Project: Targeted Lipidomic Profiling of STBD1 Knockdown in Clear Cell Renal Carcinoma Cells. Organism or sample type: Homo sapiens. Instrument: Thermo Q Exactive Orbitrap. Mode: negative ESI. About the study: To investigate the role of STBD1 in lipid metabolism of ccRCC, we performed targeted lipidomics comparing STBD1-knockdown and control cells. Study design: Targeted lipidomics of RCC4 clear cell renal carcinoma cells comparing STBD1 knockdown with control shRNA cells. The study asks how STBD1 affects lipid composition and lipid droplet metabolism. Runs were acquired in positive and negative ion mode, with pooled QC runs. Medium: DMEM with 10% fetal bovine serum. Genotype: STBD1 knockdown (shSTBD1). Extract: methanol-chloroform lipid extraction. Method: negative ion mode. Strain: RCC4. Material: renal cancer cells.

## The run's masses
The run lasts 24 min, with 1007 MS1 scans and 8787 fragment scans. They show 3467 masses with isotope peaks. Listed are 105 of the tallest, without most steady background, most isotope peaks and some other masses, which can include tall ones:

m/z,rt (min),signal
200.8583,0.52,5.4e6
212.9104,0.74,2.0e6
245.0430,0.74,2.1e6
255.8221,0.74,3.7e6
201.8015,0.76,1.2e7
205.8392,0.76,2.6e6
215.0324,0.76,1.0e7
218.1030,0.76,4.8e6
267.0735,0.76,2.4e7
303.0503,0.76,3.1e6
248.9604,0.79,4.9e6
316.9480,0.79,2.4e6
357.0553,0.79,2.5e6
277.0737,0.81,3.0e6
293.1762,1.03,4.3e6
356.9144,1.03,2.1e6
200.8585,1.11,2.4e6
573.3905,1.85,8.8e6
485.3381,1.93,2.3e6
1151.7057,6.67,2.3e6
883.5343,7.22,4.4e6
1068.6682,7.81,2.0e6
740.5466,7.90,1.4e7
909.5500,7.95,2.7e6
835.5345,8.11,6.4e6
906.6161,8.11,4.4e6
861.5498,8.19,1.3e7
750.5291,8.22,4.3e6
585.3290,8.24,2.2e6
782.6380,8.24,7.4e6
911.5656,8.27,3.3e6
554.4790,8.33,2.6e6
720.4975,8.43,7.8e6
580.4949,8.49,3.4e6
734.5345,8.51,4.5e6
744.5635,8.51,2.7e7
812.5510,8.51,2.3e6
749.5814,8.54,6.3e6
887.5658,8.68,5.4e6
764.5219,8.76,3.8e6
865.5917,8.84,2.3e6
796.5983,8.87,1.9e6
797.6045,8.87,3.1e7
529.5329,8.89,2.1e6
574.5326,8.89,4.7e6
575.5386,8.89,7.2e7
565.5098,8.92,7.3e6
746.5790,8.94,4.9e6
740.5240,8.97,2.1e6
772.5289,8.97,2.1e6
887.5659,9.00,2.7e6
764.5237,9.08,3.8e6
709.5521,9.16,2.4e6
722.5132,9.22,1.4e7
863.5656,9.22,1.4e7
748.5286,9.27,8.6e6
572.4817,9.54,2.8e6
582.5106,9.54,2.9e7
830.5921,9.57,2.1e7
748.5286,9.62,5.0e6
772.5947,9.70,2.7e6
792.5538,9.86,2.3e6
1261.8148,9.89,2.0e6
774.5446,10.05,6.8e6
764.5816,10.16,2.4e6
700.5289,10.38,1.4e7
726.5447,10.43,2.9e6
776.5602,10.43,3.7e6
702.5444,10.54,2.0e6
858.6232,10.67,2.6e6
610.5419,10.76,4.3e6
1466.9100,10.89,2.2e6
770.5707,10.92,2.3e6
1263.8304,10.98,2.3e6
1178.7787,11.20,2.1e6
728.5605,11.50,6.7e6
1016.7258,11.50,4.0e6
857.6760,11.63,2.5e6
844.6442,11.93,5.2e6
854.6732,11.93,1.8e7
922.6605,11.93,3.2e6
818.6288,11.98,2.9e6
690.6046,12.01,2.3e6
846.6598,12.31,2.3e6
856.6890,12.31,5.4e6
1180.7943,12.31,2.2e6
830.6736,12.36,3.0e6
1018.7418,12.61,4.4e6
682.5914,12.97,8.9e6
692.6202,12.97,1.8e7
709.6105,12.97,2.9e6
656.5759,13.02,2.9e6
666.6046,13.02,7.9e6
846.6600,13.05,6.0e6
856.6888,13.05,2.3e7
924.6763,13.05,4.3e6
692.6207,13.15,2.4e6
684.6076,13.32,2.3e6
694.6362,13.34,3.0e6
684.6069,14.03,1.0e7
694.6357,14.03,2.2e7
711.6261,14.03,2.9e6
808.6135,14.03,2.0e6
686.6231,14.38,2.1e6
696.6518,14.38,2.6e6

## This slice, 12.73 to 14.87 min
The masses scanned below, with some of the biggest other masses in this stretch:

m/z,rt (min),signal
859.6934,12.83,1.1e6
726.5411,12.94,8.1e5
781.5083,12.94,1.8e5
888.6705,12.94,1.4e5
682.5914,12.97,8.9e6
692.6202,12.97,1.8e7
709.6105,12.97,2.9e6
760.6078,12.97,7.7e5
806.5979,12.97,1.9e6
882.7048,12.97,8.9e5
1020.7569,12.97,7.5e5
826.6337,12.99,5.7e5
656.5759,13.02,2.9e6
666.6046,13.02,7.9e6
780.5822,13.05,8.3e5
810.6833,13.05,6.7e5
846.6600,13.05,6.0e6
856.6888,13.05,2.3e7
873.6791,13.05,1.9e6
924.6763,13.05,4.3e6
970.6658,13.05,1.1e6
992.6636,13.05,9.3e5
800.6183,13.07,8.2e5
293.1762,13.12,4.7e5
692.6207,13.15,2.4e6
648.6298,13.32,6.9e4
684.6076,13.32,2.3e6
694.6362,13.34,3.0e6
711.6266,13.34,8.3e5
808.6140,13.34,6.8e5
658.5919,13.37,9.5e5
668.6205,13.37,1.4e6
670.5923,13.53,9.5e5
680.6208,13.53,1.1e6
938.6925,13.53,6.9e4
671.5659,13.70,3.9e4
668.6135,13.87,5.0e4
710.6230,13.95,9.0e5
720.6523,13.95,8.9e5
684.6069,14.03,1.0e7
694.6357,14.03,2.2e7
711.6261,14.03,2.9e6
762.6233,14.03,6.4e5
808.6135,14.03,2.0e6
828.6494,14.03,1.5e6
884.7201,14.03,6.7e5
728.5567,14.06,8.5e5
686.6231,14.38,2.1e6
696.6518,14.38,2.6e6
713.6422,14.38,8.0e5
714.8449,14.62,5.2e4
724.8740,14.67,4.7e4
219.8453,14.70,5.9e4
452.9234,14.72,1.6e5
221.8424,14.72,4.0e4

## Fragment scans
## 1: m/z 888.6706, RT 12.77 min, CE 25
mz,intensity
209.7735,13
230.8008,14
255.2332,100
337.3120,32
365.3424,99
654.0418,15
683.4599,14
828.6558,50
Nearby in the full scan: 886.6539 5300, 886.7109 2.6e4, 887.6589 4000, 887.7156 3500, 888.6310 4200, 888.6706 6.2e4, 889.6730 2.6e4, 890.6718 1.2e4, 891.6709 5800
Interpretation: Likely formula C48H94NO8P ([M+HCOO]-, ion C49H95NO10P-). Estimated probability 0.90. Class: Glycerophospholipids.
Peak assignments: 255.2332 = C16H31O2-; 337.3120 = C22H41O2-; 365.3424 = C24H45O2-

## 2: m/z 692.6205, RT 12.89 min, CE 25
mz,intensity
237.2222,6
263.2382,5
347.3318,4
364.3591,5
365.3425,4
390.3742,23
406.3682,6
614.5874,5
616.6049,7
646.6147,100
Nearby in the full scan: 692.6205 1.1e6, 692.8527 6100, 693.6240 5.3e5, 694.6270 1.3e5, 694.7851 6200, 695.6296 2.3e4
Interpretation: Composition C43H82NO5-; not identified further. Estimated probability 1.00.
Peak assignments: 237.2222 = C16H29O-; 263.2382 = C18H31O-; 364.3591 = C24H46NO-; 365.3425 = C24H45O2-; 390.3742 = C26H48NO-; 406.3682 = C26H48NO2-; 614.5874 = C41H76NO2- (C2H6O3 lost); 616.6049 = C41H78NO2- (C2H4O3 lost); 646.6147 = C42H80NO3- (CH2O2 lost)

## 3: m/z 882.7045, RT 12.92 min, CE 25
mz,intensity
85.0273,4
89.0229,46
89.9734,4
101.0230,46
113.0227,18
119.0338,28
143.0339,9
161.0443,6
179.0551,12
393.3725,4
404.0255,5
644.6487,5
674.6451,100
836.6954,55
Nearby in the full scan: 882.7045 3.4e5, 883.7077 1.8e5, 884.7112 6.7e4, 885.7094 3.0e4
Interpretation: A weak lead: HexCer 44:2;O2, C50H95NO8, [M+HCOO]-.

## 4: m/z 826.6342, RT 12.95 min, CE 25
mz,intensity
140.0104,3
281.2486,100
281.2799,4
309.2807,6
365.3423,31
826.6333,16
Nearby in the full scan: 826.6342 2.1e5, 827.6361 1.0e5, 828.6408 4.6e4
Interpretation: Level 3: PE 18:1_24:1 | C47H90NO8P | [M-H]-.
Peak assignments: 281.2486 = C18H33O2-; 309.2807 = C20H37O2-; 365.3423 = C24H45O2-; 826.6333 = C47H89NO8P- precursor

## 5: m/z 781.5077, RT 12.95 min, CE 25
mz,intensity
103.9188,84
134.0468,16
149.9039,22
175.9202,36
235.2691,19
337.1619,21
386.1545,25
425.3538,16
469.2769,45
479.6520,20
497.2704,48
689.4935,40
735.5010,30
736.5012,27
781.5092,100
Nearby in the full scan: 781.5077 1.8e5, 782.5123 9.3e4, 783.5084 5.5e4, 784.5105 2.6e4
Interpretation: Mass differences fit CH2O2 to 735.5010.

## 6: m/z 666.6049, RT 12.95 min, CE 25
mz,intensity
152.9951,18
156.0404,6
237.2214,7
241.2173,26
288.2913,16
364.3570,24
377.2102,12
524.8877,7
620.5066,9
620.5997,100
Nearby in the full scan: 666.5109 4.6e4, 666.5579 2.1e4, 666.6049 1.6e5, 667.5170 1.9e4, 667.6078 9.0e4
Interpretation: Composition C41H80NO5-; not identified further. Estimated probability 1.00.
Peak assignments: 237.2214 = C16H29O-; 241.2173 = C15H29O2-; 288.2913 = C17H38NO2-; 620.5997 = C40H78NO3- (CH2O2 lost)

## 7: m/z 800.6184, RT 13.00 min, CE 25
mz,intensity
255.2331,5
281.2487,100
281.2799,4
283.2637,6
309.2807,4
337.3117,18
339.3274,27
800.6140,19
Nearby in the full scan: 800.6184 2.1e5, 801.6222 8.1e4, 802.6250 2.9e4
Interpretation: [M-H]- of PE 18:1_22:0, C45H88NO8P (rule-based lipid annotation). Chain lengths come from the fragments; sn-positions and double-bond positions are open.
Peak assignments: 255.2331 = C16H31O2-; 281.2487 = C18H33O2-; 283.2637 = C18H35O2-; 337.3117 = C22H41O2-; 339.3274 = C22H43O2-; 800.6140 = C45H87NO8P- precursor

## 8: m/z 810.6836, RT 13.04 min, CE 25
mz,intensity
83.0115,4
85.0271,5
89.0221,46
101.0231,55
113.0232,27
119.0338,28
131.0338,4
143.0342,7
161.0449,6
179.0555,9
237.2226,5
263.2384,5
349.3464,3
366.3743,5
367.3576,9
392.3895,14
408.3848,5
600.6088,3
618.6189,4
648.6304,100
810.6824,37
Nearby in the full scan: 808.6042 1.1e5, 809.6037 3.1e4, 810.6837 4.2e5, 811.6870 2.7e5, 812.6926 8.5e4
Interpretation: Lipid HexCer 42:1;O2 (C48H93NO8, [M-H]-); chains and positions are not fixed.

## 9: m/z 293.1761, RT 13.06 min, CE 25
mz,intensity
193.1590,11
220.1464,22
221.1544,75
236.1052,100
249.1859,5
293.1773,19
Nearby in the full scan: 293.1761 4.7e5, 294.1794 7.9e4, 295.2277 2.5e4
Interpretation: Composition C17H25O4-; not identified further. Estimated probability 1.00.
Peak assignments: 193.1590 = C13H21O-; 220.1464 = C14H20O2-•; 221.1544 = C14H21O2- (C3H4O2 lost); 236.1052 = C13H16O4-•; 249.1859 = C16H25O2- (CO2 lost); 293.1773 = C17H25O4- precursor

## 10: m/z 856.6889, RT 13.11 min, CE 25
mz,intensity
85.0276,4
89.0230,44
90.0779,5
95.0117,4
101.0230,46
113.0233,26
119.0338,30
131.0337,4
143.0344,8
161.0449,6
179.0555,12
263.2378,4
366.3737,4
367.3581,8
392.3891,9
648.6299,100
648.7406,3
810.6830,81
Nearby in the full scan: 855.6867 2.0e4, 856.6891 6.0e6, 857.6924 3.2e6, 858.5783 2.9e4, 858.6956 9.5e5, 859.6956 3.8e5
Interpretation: Comes out with scan 8, and together they fit one molecule, C48H93NO8, as [M-H]- there and [M+HCOO]- here. That would make the ion C49H94NO10-.
Peak assignments: 143.0344 = C6H7O4-; 161.0449 = C6H9O5-; 179.0555 = C6H11O6-; 263.2378 = C18H31O-; 367.3581 = C24H47O2-; 392.3891 = C26H50NO-; 648.6299 = C42H82NO3-; 810.6830 = C48H92NO8- (CH2O2 lost)

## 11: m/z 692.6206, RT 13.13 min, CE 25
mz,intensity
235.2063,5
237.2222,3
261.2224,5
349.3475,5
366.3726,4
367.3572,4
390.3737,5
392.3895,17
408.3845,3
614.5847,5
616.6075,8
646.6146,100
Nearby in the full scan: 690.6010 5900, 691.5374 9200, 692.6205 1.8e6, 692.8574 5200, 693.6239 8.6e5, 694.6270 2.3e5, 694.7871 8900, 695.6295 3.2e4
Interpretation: Composition C43H82NO5-; not identified further. Estimated probability 1.00.
Peak assignments: 235.2063 = C16H27O-; 261.2224 = C18H29O-; 349.3475 = C24H45O-; 390.3737 = C26H48NO-; 392.3895 = C26H50NO-; 646.6146 = C42H80NO3- (CH2O2 lost)

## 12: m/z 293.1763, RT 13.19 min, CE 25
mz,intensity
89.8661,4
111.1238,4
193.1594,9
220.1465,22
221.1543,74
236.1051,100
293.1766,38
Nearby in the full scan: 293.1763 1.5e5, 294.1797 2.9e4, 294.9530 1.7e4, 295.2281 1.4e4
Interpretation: Likely formula C17H26O4 ([M-H]-, ion C17H25O4-). Estimated probability 0.98.
Peak assignments: 193.1594 = C13H21O-; 220.1465 = C14H20O2-•; 221.1543 = C14H21O2- (C3H4O2 lost); 236.1051 = C13H16O4-•; 293.1766 = C17H25O4- precursor
Ranked candidates for C17H26O4 [M-H]-: CC(C)(C)C1=CC(O)(CCC(=O)O)C=C(C(C)(C)C)C1=O 0.37; CCOC(=O)C1=CC(O)(C(C)(C)C)C(=O)C(C(C)(C)C)=C1 0.04; (3,5-ditert-butyl-4-hydroxyphenyl) 3-hydroxypropanoate, CC(C)(C)c1cc(OC(=O)CCO)cc(C(C)(C)C)c1O 0.04; other 0.55

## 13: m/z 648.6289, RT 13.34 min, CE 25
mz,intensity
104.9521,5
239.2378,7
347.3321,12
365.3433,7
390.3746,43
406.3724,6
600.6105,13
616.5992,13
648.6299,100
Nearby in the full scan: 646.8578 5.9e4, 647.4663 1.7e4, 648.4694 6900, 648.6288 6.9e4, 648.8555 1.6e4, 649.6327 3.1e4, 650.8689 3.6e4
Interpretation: A weak lead: Cer 42:1;O2, C42H83NO3, [M-H]-. Estimated probability 0.52.
Peak assignments: 239.2378 = C16H31O-; 347.3321 = C24H43O-; 365.3433 = C24H45O2-; 390.3746 = C26H48NO-; 648.6299 = C42H82NO3- precursor

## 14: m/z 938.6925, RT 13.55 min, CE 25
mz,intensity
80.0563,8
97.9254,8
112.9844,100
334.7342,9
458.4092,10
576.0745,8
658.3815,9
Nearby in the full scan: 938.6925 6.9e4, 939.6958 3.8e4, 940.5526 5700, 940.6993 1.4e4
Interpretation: Ion formula probably C51H97NNaO12-. This ion alone may not settle the call.

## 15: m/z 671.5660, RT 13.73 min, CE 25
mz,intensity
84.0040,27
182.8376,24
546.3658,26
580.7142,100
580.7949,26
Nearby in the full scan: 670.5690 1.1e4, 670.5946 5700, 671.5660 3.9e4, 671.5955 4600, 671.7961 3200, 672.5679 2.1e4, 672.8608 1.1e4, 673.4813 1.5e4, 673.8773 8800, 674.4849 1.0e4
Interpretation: Reads as inorganic or metal-containing ion. Estimated probability 0.65.

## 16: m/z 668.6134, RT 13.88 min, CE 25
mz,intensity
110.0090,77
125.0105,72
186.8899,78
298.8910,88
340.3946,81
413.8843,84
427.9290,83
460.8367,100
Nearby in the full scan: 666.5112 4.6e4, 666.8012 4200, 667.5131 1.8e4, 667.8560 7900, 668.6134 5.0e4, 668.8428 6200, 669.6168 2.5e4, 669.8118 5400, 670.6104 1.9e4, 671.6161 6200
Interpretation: Reads as inorganic or metal-containing ion. Estimated probability 0.65.

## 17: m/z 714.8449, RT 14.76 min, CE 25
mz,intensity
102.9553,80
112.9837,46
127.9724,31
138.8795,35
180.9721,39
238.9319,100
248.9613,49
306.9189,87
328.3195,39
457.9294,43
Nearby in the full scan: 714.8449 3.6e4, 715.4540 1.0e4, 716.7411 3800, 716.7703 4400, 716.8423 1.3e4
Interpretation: Reads as salt cluster ion (C10H10O20ClNa10-). Estimated probability 0.77.

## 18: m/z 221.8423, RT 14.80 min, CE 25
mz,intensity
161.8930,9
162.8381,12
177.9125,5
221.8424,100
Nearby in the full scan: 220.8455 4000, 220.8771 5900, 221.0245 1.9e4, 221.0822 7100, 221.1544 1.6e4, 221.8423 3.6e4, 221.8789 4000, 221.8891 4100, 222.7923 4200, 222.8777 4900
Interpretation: Reads as inorganic or metal-containing ion. A better scan would help confirm this. Estimated probability 0.78.

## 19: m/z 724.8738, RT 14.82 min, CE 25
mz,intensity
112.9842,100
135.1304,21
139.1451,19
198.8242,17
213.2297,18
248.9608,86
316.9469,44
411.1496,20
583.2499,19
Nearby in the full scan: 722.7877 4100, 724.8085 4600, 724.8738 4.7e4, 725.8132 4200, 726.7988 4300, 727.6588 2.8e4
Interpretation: Reads as salt cluster ion (C11H7O18F6Na8-). Estimated probability 0.87.

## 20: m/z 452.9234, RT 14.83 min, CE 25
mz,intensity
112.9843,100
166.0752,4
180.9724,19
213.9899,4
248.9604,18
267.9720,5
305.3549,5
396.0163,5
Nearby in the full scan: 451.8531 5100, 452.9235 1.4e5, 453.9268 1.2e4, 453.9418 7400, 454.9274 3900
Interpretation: Reads as inorganic or metal-containing ion. Estimated probability 0.80.

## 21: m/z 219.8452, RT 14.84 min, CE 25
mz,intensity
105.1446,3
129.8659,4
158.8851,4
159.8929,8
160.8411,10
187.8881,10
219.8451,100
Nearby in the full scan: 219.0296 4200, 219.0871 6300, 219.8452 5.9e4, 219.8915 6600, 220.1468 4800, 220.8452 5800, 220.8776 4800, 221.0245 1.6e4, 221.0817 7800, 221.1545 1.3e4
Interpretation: Reads as inorganic or metal-containing ion. Estimated probability 0.80.

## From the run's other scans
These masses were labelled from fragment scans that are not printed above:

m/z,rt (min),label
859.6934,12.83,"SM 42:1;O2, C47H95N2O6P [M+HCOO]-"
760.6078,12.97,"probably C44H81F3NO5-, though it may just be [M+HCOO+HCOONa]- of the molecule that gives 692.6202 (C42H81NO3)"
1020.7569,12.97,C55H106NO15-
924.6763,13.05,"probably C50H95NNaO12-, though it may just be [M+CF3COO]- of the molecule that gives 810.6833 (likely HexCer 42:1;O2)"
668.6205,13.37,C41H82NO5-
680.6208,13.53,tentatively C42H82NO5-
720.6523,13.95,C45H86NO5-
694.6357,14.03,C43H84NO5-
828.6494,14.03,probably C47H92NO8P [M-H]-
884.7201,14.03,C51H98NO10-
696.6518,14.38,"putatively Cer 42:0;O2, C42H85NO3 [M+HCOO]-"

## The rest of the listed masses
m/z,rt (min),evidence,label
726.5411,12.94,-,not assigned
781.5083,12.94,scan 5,not assigned
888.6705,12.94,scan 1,probably C48H94NO8P [M+HCOO]-
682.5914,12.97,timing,probably [M+Cl]- of the molecule that gives 692.6202 (C42H81NO3)
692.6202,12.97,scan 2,"C43H82NO5-, which with 682.5914 and 709.6105 fits [M+HCOO]- of C42H81NO3"
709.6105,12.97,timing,probably [M+NO3]- of the molecule that gives 692.6202 (C42H81NO3)
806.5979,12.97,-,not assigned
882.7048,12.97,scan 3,"tentatively HexCer 44:2;O2, C50H95NO8 [M+HCOO]-"
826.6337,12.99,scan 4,"PE 18:1_24:1, C47H90NO8P [M-H]-"
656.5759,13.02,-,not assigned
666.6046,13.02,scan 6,C41H80NO5-
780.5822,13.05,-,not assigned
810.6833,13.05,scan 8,"likely HexCer 42:1;O2, C48H93NO8 [M-H]-"
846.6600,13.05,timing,probably [M+Cl]- of the molecule that gives 810.6833 (likely HexCer 42:1;O2)
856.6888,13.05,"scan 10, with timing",probably [M+HCOO]- of the molecule that gives 810.6833 (likely HexCer 42:1;O2)
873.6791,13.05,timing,probably [M+NO3]- of the molecule that gives 810.6833 (likely HexCer 42:1;O2)
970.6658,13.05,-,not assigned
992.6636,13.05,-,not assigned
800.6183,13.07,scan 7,"PE 18:1_22:0, C45H88NO8P [M-H]-"
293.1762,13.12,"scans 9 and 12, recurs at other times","probably C17H26O4 [M-H]- (perhaps background, or a peak's tail)"
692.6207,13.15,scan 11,C43H82NO5-
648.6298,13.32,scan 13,"tentatively Cer 42:1;O2, C42H83NO3 [M-H]-"
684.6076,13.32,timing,probably [M+Cl]- of the molecule that gives 648.6298 (tentatively Cer 42:1;O2)
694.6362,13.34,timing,probably [M+HCOO]- of the molecule that gives 648.6298 (tentatively Cer 42:1;O2)
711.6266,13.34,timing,probably [M+NO3]- of the molecule that gives 648.6298 (tentatively Cer 42:1;O2)
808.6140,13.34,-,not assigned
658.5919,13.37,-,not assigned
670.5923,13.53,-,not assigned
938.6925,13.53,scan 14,tentatively C51H97NNaO12-
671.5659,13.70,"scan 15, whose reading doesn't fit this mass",not assigned
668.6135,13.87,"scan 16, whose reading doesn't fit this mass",not assigned
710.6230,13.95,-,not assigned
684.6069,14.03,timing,probably [M+Cl]- of the molecule that gives 694.6357 (C42H83NO3)
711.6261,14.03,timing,probably [M+NO3]- of the molecule that gives 694.6357 (C42H83NO3)
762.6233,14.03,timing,probably [M+HCOO+HCOONa]- of the molecule that gives 694.6357 (C42H83NO3)
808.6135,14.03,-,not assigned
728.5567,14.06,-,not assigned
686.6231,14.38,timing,probably [M+Cl]- of the molecule that gives 696.6518 (putatively Cer 42:0;O2)
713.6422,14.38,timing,probably [M+NO3]- of the molecule that gives 696.6518 (putatively Cer 42:0;O2)
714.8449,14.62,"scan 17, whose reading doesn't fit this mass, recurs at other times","not assigned (perhaps background, or a peak's tail)"
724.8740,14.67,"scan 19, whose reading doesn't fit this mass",not assigned
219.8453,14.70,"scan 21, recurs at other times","probably an inorganic or metal-containing ion (perhaps background, or a peak's tail)"
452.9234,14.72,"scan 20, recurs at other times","probably an inorganic or metal-containing ion (perhaps background, or a peak's tail)"
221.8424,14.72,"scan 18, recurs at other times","probably an inorganic or metal-containing ion (perhaps background, or a peak's tail)"

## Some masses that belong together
- At 12.97 min, 3 masses probably come from one molecule, C42H81NO3: 692.6202 [M+HCOO]-, 682.5914 [M+Cl]- and 709.6105 [M+NO3]-.
- At 13.05 min, 4 masses probably come from one molecule, likely HexCer 42:1;O2 (C48H93NO8): 810.6833 [M-H]-, 856.6888 [M+HCOO]-, 846.6600 [M+Cl]- and 873.6791 [M+NO3]-.
- At 13.32 min, 4 masses probably come from one molecule, tentatively Cer 42:1;O2 (C42H83NO3): 648.6298 [M-H]-, 694.6362 [M+HCOO]-, 684.6076 [M+Cl]- and 711.6266 [M+NO3]-.
- At 14.03 min, 4 masses probably come from one molecule, C42H83NO3: 694.6357 [M+HCOO]-, 684.6069 [M+Cl]-, 711.6261 [M+NO3]- and 762.6233 [M+HCOO+HCOONa]-.
- At 14.38 min, 3 masses probably come from one molecule, putatively Cer 42:0;O2 (C42H85NO3): 696.6518 [M+HCOO]-, 686.6231 [M+Cl]- and 713.6422 [M+NO3]-.